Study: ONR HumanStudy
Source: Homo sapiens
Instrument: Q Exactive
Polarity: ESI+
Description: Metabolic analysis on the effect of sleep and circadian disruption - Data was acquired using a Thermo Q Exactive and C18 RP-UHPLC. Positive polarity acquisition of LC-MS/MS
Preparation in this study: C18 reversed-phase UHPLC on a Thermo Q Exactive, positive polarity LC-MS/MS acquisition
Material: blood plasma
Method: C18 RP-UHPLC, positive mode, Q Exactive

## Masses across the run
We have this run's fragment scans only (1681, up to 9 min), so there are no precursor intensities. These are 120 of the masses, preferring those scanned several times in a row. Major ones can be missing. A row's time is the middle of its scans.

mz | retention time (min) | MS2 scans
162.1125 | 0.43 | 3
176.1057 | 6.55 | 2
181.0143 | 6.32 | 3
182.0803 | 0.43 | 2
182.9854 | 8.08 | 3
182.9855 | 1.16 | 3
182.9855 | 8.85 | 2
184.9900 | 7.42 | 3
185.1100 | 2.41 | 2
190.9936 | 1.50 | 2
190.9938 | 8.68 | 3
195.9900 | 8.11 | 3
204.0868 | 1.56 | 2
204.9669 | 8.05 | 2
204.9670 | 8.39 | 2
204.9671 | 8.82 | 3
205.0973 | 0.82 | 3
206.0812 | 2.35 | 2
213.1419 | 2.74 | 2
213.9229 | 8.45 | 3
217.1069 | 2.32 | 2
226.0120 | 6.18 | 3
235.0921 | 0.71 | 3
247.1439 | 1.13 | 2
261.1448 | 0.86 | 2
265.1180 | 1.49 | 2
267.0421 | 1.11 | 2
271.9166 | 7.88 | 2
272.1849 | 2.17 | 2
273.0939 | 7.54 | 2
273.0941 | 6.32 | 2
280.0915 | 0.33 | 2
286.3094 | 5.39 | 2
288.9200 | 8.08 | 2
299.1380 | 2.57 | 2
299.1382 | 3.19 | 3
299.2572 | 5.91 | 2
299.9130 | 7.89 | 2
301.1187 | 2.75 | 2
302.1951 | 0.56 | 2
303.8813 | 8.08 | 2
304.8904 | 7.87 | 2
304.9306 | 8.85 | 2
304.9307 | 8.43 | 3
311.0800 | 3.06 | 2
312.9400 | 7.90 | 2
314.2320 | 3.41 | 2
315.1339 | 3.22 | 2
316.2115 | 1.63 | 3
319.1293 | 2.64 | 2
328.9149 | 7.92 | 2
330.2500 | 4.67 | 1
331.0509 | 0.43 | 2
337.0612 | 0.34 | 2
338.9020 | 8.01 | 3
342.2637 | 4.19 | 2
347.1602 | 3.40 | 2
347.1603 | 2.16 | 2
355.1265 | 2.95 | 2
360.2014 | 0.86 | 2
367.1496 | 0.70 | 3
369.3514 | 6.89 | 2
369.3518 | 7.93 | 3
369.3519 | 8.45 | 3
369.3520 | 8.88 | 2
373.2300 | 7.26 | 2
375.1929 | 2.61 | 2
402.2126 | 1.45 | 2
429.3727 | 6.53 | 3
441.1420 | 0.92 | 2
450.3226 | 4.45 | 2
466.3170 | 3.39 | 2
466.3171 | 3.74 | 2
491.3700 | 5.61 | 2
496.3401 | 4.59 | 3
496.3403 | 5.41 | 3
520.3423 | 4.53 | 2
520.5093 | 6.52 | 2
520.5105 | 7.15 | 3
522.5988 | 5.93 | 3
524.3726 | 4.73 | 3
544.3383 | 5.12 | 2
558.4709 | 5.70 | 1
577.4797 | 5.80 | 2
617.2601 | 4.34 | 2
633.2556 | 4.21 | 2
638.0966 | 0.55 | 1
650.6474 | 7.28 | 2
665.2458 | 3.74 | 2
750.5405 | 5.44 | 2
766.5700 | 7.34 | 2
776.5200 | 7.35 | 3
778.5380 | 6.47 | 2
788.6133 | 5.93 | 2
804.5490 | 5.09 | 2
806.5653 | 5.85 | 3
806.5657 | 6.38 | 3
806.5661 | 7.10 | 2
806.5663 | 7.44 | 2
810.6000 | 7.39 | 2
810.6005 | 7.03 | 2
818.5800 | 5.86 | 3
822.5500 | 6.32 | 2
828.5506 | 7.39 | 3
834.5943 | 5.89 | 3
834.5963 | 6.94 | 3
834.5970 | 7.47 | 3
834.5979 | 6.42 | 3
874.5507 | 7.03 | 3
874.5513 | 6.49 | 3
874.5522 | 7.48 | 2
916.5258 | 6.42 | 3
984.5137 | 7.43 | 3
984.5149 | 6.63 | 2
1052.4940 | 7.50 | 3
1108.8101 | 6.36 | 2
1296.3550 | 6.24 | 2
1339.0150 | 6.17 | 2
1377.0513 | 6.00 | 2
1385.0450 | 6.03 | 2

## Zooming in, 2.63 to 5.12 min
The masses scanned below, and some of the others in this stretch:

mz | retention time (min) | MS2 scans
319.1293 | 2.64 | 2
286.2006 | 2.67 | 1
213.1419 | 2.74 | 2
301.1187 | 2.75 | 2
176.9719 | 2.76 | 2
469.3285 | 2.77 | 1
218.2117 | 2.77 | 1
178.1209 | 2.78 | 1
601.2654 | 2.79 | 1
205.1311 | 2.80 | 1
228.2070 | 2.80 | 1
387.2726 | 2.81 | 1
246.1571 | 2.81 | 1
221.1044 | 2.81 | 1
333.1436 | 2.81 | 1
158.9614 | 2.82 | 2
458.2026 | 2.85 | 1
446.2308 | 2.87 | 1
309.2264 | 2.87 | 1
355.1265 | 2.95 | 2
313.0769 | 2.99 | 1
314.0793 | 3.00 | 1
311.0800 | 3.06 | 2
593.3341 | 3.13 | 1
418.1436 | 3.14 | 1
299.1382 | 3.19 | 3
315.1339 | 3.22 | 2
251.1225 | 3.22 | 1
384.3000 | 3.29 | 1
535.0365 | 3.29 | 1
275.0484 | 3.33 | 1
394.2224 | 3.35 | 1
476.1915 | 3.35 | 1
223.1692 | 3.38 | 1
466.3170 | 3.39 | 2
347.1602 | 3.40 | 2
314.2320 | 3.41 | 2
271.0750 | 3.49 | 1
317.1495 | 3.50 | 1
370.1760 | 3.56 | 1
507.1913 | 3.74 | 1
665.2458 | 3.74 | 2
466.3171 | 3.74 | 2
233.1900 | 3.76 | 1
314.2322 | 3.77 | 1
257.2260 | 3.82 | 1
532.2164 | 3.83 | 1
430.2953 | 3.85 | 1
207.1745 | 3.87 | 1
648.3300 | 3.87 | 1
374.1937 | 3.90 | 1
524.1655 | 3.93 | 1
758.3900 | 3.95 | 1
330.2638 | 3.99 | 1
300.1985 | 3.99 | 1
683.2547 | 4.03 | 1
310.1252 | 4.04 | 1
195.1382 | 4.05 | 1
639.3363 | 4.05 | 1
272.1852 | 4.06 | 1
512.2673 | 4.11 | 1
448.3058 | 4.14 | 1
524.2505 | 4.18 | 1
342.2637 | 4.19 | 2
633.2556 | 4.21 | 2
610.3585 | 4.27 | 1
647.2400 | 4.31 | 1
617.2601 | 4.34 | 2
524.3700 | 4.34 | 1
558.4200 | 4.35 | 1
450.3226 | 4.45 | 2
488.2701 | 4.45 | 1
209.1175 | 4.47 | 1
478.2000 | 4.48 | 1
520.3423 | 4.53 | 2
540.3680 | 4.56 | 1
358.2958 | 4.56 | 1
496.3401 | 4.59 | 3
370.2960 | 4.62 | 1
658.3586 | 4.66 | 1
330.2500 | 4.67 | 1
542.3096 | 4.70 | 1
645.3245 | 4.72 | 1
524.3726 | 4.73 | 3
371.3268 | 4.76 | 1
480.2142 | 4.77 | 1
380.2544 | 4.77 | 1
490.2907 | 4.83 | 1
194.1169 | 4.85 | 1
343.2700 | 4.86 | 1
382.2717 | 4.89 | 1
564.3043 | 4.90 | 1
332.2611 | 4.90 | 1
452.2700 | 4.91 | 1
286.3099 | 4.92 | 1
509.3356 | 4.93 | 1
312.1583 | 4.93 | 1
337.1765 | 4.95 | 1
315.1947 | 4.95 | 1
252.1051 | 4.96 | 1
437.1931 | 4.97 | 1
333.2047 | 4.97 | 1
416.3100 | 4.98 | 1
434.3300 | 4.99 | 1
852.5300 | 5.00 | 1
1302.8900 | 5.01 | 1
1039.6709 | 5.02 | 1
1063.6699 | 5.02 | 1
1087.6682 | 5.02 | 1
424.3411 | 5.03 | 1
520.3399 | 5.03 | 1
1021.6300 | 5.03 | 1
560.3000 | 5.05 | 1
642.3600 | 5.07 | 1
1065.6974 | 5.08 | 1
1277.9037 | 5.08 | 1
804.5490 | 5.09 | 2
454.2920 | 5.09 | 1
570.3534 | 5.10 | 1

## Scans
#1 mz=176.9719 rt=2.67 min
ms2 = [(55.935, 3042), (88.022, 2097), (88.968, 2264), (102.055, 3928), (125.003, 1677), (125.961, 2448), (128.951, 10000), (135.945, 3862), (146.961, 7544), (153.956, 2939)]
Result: Likely inorganic or metal-containing ion.

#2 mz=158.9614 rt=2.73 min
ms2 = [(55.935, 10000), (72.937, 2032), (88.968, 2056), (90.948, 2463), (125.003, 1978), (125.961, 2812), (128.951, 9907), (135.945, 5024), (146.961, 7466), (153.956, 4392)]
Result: Likely salt cluster ion.

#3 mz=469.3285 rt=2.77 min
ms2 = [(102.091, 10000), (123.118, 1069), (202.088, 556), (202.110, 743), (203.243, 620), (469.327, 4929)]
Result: Ion formula probably C28H46NaO4+. This ion alone may not settle the call. Much of the strong signal is not assigned to this ion.

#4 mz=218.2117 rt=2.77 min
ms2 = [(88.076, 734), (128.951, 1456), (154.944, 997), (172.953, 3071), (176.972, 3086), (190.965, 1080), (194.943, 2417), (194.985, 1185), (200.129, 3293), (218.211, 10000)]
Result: Composition C12H28NO2+; not identified further. A better scan would help confirm this. Much of the strong signal is not assigned to this ion.

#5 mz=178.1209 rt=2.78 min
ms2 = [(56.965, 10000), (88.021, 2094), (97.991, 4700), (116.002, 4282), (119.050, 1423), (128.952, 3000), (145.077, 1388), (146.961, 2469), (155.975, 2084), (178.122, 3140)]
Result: Ion formula probably C9H17NNaO+. This ion alone may not settle the call. Much of the strong signal is not assigned to this ion.

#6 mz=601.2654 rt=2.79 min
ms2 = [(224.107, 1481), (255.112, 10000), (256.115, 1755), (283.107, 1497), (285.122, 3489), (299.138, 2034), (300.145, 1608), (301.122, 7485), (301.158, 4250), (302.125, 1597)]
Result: Ion C33H37N4O7+, likely [M+H]+ of C33H36N4O7; structure open.
Peak assignments:
  224.107 = C15H14NO+
  255.112 = C15H15N2O2+
  283.107 = C16H15N2O3+
  285.122 = C16H17N2O3+
  299.138 = C17H19N2O3+
  300.145 = C14H22NO6+
  301.122 = C21H17O2+
  301.158 = C22H21O+

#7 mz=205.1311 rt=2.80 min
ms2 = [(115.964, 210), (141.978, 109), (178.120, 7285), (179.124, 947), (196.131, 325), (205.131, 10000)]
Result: Composition C10H18N2NaO+; not identified further.
Peak assignments:
  178.120 = C9H17NNaO+
  205.131 = precursor

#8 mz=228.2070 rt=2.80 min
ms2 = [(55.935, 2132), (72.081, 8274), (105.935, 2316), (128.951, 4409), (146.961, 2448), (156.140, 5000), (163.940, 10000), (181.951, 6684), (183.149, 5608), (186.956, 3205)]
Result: Ion formula probably C12H26N3O+. A better scan would help confirm this. Much of the strong signal is not assigned to this ion.

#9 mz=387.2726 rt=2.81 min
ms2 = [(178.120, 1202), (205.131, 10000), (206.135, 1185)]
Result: Composition C20H36N4NaO2+; not identified further.
Peak assignments:
  178.120 = C9H17NNaO+
  205.131 = C10H18N2NaO+

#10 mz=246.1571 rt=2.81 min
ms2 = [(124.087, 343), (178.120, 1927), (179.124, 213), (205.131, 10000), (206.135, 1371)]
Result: Ion formula probably C12H21N3NaO+. This ion alone may not settle the call.
Peak assignments:
  178.120 = C9H17NNaO+
  205.131 = C10H18N2NaO+

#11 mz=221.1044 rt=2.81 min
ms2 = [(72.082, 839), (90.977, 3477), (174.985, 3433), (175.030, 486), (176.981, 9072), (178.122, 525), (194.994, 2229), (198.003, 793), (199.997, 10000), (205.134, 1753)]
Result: Ion formula probably C10H18KN2O+. This ion alone may not settle the call. Much of the strong signal is not assigned to this ion.

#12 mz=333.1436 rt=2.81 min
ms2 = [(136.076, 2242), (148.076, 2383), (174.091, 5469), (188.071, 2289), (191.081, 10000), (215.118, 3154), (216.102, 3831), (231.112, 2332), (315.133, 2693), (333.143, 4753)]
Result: Ion C17H21N2O5+, likely [M+H]+ of C17H20N2O5; structure open.
Peak assignments:
  136.076 = C8H10NO+
  148.076 = C9H10NO+
  174.091 = C11H12NO+
  188.071 = C11H10NO2+
  191.081 = C10H11N2O2+
  215.118 = C13H15N2O+
  216.102 = C13H14NO2+
  231.112 = C13H15N2O2+
  315.133 = C17H19N2O4+
  333.143 = precursor

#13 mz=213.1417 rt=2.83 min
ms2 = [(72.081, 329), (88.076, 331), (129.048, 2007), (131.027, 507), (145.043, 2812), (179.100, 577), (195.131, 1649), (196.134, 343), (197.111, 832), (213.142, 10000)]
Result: Losses from the precursor: H2O to 195.131. By mass alone: 72.081 C4H10N+. Formula: undetermined. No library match.

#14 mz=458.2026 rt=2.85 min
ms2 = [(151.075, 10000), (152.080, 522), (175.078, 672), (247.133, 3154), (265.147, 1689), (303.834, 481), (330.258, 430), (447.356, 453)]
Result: Ion C21H32NO10+, likely [M+NH4]+ of C21H28O10; structure open. Likely class: Organooxygen compounds.
Candidates for C21H28O10 [M+NH4]+, with the chance of each:
  gamma-CEHC glucuronide, Cc1c(OC2OC(C(=O)O)C(O)C(O)C2O)cc2c(c1C)OC(C)(CCC(=O)O)CC2 0.45
  other 0.55
Peak assignments:
  151.075 = C9H11O2+
  247.133 = C15H19O3+
  265.147 = C18H19NO+•

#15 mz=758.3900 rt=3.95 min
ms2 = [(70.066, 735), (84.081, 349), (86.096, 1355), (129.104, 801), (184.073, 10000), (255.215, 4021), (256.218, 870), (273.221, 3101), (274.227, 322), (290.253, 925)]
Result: By mass alone: 86.096 C5H12N+, 70.066 C4H8N+. Formula: undetermined. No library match.

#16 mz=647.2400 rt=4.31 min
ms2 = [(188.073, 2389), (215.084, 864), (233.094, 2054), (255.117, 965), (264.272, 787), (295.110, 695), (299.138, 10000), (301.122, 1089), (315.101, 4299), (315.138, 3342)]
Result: Formula: undetermined. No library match.

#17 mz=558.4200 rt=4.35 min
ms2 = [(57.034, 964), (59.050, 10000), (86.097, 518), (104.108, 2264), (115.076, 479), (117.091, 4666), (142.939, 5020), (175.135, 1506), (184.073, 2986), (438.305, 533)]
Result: Composition C27H60NO10+; not identified further.
Peak assignments:
  57.034 = C3H5O+
  59.050 = C3H7O+
  115.076 = C6H11O2+
  117.091 = C6H13O2+
  175.135 = C12H17N+•

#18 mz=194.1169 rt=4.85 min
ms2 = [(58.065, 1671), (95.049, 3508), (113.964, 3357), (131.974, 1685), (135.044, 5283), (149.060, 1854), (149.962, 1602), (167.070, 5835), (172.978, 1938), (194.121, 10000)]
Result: Losses from the precursor: C2H7N to 149.060, C3H9N to 135.044. By mass alone: 58.065 C3H8N+. Formula: undetermined. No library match.

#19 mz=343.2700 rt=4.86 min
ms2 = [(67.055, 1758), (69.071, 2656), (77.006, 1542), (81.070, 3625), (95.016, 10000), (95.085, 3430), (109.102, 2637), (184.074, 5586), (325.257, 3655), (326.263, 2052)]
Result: By mass alone: 95.085 C7H11+, 81.070 C6H9+, 69.071 C5H9+, 67.055 C5H7+. Formula: undetermined. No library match.

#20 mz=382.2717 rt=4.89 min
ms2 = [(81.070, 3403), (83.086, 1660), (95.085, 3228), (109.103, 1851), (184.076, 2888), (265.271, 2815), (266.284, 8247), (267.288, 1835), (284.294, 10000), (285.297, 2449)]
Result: Likely the lipid SPBP 18:0;O2 (C18H40NO5P, [M+H]+).
Peak assignments:
  81.070 = C6H9+
  83.086 = C6H11+
  95.085 = C7H11+
  284.294 = C18H38NO+

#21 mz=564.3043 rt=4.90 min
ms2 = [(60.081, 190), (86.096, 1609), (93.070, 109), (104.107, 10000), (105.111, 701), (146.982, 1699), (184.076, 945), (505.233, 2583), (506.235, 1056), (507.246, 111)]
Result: Tentatively the lipid LPC 20:5 (C28H48NO7P, [M+Na]+).
Peak assignments:
  86.096 = C5H12N+
  104.107 = C5H14NO+
  146.982 = C2H5NaO4P+
  184.076 = C12H10NO+
  505.233 = C25H39NaO7P+

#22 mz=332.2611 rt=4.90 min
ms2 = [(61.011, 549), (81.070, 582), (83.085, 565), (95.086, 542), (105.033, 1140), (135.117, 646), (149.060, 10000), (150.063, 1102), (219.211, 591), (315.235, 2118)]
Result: Losses from the precursor: NH3 to 315.235. By mass alone: 95.086 C7H11+, 83.085 C6H11+, 81.070 C6H9+. Formula candidates: C18H38NO2S+ 0.42. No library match.

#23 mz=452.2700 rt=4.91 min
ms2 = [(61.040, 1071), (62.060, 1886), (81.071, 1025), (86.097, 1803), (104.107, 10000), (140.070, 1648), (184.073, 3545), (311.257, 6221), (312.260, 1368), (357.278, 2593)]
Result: By mass alone: 104.107 C5H14NO+, 86.097 C5H12N+, 81.071 C6H9+, 62.060 C2H8NO+. Possible markers: 104.107 (choline). Formula: undetermined. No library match.

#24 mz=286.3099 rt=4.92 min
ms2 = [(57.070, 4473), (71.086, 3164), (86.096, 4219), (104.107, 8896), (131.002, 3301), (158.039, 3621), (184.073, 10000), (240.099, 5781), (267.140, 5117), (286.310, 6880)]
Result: By mass alone: 104.107 C5H14NO+, 86.096 C5H12N+, 71.086 C5H11+, 57.070 C4H9+. Possible markers: 104.107 (choline). Formula: undetermined. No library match.

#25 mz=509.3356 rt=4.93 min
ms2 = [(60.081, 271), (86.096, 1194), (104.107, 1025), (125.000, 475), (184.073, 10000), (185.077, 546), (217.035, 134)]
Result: Composition C24H50N2O7P+; not identified further. A better scan would help confirm this.
Candidates for C24H49N2O7P [M+H]+, with the chance of each:
  CCCCCCCCCCCCCCCC(=O)NC(COP(=O)([O-])OCC[N+](C)(C)C)C(=O)O 0.11
  other 0.89
Peak assignments:
  86.096 = C5H12N+
  104.107 = C5H14NO+
  125.000 = C2H6O4P+
  184.073 = C5H15NO4P+

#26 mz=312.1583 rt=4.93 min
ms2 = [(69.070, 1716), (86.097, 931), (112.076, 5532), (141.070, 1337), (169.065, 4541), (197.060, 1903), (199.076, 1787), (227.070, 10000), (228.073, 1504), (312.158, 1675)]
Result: [M+H]+ of C19H21NO3, probably Piperettine, O=C(C=CC=CC=Cc1ccc2c(c1)OCO2)N1CCCCC1. Likely class: Benzodioxoles.
Candidates for C19H21NO3 [M+H]+, with the chance of each:
  Piperettine, O=C(C=CC=CC=Cc1ccc2c(c1)OCO2)N1CCCCC1 0.71
  other 0.29
Peak assignments:
  69.070 = C5H9+
  86.097 = C5H12N+ from *N1CCCCC1
  112.076 = C6H10NO+ from *C(=O)N1CCCCC1
  141.070 = C11H9+
  169.065 = C12H9O+
  197.060 = C13H9O2+
  199.076 = C13H11O2+ from *C=CC=CC=Cc1ccc2c(c1)OCO2
  227.070 = C14H11O3+ from *C(=O)C=CC=CC=Cc1ccc2c(c1)OCO2
  312.158 = precursor

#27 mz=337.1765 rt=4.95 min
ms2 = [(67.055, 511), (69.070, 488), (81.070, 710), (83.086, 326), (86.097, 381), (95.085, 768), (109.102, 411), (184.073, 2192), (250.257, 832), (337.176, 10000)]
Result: By mass alone: 109.102 C8H13+, 95.085 C7H11+, 86.097 C5H12N+, 83.086 C6H11+, 81.070 C6H9+, 69.070 C5H9+, 67.055 C5H7+. Formula: undetermined. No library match.

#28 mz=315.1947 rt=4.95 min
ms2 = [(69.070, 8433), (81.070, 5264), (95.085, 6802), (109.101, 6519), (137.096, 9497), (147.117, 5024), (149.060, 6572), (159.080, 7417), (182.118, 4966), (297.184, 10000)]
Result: C20H26O3, [M+H]+: 4-Oxoretinoic acid or an isomer (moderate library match). CC(C=CC1=C(C)C(=O)CCC1(C)C)=CC=CC(C)=CC(=O)O.
Peak assignments:
  69.070 = C5H9+
  81.070 = C6H9+
  95.085 = C7H11+
  109.101 = C8H13+
  137.096 = C9H13O+
  147.117 = C11H15+
  159.080 = C11H11O+
  297.184 = C20H25O2+

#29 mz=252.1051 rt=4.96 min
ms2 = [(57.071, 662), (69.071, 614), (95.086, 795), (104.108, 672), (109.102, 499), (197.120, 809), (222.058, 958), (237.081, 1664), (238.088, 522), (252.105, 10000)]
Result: By mass alone: 109.102 C8H13+, 95.086 C7H11+, 69.071 C5H9+, 57.071 C4H9+. Formula: undetermined. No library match.

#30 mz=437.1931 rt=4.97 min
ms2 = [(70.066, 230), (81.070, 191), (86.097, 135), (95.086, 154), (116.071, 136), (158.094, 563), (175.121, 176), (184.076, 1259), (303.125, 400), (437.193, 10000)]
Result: By mass alone: 116.071 C5H10NO2+, 95.086 C7H11+, 86.097 C5H12N+, 81.070 C6H9+, 70.066 C4H8N+. Possible markers: 70.066 (proline immonium). Formula: undetermined. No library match.

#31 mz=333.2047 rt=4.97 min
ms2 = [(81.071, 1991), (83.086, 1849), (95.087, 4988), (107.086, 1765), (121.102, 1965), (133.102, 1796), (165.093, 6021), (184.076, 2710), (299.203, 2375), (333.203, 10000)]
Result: By mass alone: 133.102 C10H13+, 121.102 C9H13+, 107.086 C8H11+, 95.087 C7H11+, 83.086 C6H11+, 81.071 C6H9+. Formula: undetermined. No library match.

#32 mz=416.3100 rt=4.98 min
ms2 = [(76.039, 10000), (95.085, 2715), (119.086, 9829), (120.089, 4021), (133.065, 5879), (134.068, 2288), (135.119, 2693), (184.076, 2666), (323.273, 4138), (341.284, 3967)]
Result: By mass alone: 119.086 C9H11+, 95.085 C7H11+, 76.039 C2H6NO2+. Formula: undetermined. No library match.

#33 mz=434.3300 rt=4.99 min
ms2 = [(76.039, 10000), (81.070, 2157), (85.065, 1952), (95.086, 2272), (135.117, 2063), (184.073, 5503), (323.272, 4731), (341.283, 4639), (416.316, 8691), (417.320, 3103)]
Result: By mass alone: 135.117 C10H15+, 95.086 C7H11+, 81.070 C6H9+, 76.039 C2H6NO2+. Formula: undetermined. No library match.

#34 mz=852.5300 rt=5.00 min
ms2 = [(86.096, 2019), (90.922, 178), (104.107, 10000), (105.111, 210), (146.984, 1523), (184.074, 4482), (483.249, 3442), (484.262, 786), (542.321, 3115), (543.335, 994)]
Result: Ion formula probably C44H80NNaO11P+. A better scan would help confirm this.
Peak assignments:
  86.096 = C5H12N+
  104.107 = C5H14NO+
  146.984 = C4H4O4P+
  484.262 = C19H44NNaO9P+

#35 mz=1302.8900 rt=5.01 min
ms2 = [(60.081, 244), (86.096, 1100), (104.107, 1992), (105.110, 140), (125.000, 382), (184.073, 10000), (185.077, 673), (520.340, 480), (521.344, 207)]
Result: By mass alone: 104.107 C5H14NO+, 86.096 C5H12N+. Possible markers: 104.107 (choline). Formula: undetermined. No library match.

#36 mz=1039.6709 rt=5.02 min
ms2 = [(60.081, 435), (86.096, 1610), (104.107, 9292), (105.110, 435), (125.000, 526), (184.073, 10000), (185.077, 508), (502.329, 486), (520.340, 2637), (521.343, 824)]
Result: Ion formula probably C52H101N2O14P2+.
Peak assignments:
  60.081 = C3H10N+
  86.096 = C5H12N+
  104.107 = C5H14NO+
  125.000 = C2H6O4P+
  184.073 = C5H15NO4P+

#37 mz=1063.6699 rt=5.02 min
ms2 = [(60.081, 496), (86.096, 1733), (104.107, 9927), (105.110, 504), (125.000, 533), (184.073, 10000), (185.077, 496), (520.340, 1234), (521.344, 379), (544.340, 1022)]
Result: By mass alone: 104.107 C5H14NO+, 86.096 C5H12N+. Possible markers: 104.107 (choline). Formula: undetermined. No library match.

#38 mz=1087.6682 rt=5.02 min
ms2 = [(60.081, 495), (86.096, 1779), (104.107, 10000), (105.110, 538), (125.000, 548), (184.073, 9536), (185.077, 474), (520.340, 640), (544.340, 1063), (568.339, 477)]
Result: Ion formula probably C56H101N2O14P2+.
Peak assignments:
  60.081 = C3H10N+
  86.096 = C5H12N+
  104.107 = C5H14NO+
  125.000 = C2H6O4P+
  184.073 = C5H15NO4P+

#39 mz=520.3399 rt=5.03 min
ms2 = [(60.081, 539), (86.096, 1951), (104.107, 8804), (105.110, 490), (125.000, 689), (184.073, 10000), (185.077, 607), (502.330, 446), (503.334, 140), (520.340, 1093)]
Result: Lipid: LPC 18:2 (C26H50NO7P, [M+H]+).
Peak assignments:
  60.081 = C3H10N+
  86.096 = C5H12N+
  104.107 = C5H14NO+
  125.000 = C2H6O4P+
  184.073 = C5H15NO4P+
  502.330 = C26H49NO6P+
  520.340 = precursor

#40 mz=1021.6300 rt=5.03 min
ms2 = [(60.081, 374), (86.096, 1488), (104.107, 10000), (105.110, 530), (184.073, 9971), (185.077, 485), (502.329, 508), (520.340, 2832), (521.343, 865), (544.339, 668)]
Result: By mass alone: 104.107 C5H14NO+, 86.096 C5H12N+. Possible markers: 104.107 (choline). Formula: undetermined. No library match.

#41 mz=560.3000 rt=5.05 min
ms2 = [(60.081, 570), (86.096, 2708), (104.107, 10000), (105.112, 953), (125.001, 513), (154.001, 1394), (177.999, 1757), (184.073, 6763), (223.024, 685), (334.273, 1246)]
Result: By mass alone: 104.107 C5H14NO+, 86.096 C5H12N+, 60.081 C3H10N+. Possible markers: 104.107 (choline). Formula: undetermined. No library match.

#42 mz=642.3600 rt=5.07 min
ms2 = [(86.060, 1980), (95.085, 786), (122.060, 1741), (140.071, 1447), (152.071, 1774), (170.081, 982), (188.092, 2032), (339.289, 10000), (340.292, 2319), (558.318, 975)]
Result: By mass alone: 95.085 C7H11+, 86.060 C4H8NO+. Formula: undetermined. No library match.

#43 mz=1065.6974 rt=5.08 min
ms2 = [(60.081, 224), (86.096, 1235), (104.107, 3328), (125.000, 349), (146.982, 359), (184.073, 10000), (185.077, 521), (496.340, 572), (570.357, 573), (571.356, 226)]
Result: By mass alone: 104.107 C5H14NO+, 86.096 C5H12N+. Possible markers: 104.107 (choline). Formula: undetermined. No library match.

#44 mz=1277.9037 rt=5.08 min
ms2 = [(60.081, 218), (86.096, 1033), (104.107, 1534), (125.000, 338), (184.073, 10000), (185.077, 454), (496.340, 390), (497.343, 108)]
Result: By mass alone: 104.107 C5H14NO+, 86.096 C5H12N+. Possible markers: 104.107 (choline). Formula: undetermined. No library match.

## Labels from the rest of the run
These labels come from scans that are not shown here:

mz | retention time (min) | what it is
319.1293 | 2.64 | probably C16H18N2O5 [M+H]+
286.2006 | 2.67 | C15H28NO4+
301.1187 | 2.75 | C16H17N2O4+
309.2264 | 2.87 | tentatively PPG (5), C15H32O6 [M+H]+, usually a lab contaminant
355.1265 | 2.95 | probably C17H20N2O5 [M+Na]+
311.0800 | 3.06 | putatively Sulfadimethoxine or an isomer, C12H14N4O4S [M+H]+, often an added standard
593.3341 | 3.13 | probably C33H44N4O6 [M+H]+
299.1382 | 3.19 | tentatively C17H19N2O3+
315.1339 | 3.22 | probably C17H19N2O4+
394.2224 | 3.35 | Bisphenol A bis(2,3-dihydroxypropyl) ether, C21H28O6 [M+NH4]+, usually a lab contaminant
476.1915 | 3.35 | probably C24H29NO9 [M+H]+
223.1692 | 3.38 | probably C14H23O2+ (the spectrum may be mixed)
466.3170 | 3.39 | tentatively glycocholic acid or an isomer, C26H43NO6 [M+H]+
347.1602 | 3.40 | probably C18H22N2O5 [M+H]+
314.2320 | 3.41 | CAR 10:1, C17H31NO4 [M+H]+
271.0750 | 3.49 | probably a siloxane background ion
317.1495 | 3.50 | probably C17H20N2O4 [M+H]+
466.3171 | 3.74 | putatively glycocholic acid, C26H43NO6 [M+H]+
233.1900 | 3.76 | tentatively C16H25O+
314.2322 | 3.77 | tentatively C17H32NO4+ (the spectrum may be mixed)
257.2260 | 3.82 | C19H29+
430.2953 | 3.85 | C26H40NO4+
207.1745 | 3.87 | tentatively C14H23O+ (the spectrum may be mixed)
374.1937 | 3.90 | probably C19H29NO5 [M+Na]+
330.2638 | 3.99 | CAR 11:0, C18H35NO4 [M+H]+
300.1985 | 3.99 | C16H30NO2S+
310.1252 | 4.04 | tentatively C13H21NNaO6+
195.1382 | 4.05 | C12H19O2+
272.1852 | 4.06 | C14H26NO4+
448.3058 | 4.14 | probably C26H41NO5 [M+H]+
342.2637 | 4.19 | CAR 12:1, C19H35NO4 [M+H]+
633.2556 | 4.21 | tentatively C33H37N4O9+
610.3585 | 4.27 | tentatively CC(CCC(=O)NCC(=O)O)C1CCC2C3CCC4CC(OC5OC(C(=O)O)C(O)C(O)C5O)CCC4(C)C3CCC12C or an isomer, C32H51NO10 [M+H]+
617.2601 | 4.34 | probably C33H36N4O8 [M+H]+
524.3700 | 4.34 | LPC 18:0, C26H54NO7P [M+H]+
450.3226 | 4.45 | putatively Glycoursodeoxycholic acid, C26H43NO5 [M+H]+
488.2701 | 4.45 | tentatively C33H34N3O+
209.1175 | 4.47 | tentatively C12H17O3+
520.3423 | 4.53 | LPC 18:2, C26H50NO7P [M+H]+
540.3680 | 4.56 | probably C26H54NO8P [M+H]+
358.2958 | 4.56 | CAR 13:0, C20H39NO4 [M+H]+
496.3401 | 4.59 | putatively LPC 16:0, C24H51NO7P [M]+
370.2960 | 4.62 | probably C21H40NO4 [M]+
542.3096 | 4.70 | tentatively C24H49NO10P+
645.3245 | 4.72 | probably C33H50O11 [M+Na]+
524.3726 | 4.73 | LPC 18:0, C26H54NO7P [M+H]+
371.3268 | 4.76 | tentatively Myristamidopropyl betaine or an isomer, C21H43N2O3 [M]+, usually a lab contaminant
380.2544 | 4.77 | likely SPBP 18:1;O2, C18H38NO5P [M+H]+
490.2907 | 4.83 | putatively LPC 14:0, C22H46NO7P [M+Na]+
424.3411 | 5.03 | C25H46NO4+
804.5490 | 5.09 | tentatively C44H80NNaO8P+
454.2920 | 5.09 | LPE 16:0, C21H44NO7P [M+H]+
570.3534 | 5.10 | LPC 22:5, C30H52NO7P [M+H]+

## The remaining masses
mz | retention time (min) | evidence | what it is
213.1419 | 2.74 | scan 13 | unlabelled
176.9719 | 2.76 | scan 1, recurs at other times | probably an inorganic or metal-containing ion (perhaps background, or a peak's tail)
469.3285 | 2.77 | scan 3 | tentatively C28H46NaO4+ (the spectrum may be mixed)
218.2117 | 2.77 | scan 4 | probably C12H28NO2+ (the spectrum may be mixed)
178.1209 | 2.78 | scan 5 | tentatively C9H17NNaO+ (the spectrum may be mixed)
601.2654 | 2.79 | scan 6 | probably C33H36N4O7 [M+H]+
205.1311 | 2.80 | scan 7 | C10H18N2NaO+
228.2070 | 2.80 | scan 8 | tentatively C12H26N3O+ (the spectrum may be mixed)
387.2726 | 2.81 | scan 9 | C20H36N4NaO2+
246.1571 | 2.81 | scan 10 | tentatively C12H21N3NaO+
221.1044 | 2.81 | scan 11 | tentatively C10H18KN2O+ (the spectrum may be mixed)
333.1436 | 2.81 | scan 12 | probably C17H20N2O5 [M+H]+
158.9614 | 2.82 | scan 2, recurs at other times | probably a salt cluster ion (perhaps background, or a peak's tail)
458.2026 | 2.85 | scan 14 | probably C21H28O10 [M+NH4]+
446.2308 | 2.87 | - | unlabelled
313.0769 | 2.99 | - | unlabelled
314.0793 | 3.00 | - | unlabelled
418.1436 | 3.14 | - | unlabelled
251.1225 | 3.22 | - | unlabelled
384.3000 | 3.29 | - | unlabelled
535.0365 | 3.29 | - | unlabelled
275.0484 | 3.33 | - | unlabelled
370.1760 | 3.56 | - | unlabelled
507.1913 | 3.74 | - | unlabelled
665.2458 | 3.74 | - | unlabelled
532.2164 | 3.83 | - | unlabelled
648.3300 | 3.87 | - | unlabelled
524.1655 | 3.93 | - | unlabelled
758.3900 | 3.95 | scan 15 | unlabelled
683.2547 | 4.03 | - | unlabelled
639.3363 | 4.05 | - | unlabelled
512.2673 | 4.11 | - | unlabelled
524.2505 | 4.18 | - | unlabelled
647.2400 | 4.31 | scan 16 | unlabelled
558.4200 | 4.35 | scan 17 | C27H60NO10+
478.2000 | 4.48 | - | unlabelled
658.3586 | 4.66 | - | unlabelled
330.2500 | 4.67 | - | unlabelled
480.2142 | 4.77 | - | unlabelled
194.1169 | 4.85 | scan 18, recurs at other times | unlabelled (perhaps background, or a peak's tail)
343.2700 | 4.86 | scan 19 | unlabelled
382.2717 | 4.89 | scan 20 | likely SPBP 18:0;O2, C18H40NO5P [M+H]+
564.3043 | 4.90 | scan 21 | tentatively LPC 20:5, C28H48NO7P [M+Na]+
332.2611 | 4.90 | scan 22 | unlabelled
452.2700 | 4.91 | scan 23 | unlabelled
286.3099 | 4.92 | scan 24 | unlabelled
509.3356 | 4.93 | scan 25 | probably C24H50N2O7P+
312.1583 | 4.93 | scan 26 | likely Piperettine, C19H21NO3 [M+H]+
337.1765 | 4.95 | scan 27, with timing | probably [M+Na]+ of the molecule that gives 315.1947 (tentatively 4-Oxoretinoic acid or an isomer)
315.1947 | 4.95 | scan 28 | tentatively 4-Oxoretinoic acid or an isomer, C20H26O3 [M+H]+
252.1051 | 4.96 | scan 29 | unlabelled
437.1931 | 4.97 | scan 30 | unlabelled
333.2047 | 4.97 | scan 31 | unlabelled
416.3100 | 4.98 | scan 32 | unlabelled
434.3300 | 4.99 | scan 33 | unlabelled
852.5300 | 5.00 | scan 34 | tentatively C44H80NNaO11P+
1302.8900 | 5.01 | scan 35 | unlabelled
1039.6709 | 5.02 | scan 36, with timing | probably [2M+H]+ of the molecule that gives 520.3399 (LPC 18:2)
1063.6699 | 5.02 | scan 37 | unlabelled
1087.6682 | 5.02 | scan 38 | tentatively C56H101N2O14P2+
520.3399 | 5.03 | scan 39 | LPC 18:2, C26H50NO7P [M+H]+
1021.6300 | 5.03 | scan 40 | unlabelled
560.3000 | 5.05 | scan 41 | unlabelled
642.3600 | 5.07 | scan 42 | unlabelled
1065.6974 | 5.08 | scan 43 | unlabelled
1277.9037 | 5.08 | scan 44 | unlabelled

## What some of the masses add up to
- At 4.95 min, 2 masses probably come from one molecule, tentatively 4-Oxoretinoic acid or an isomer (C20H26O3): 315.1947 [M+H]+ and 337.1765 [M+Na]+.
- At 5.03 min, 2 masses probably come from one molecule, LPC 18:2 (C26H50NO7P): 520.3399 [M+H]+ and 1039.6709 [2M+H]+.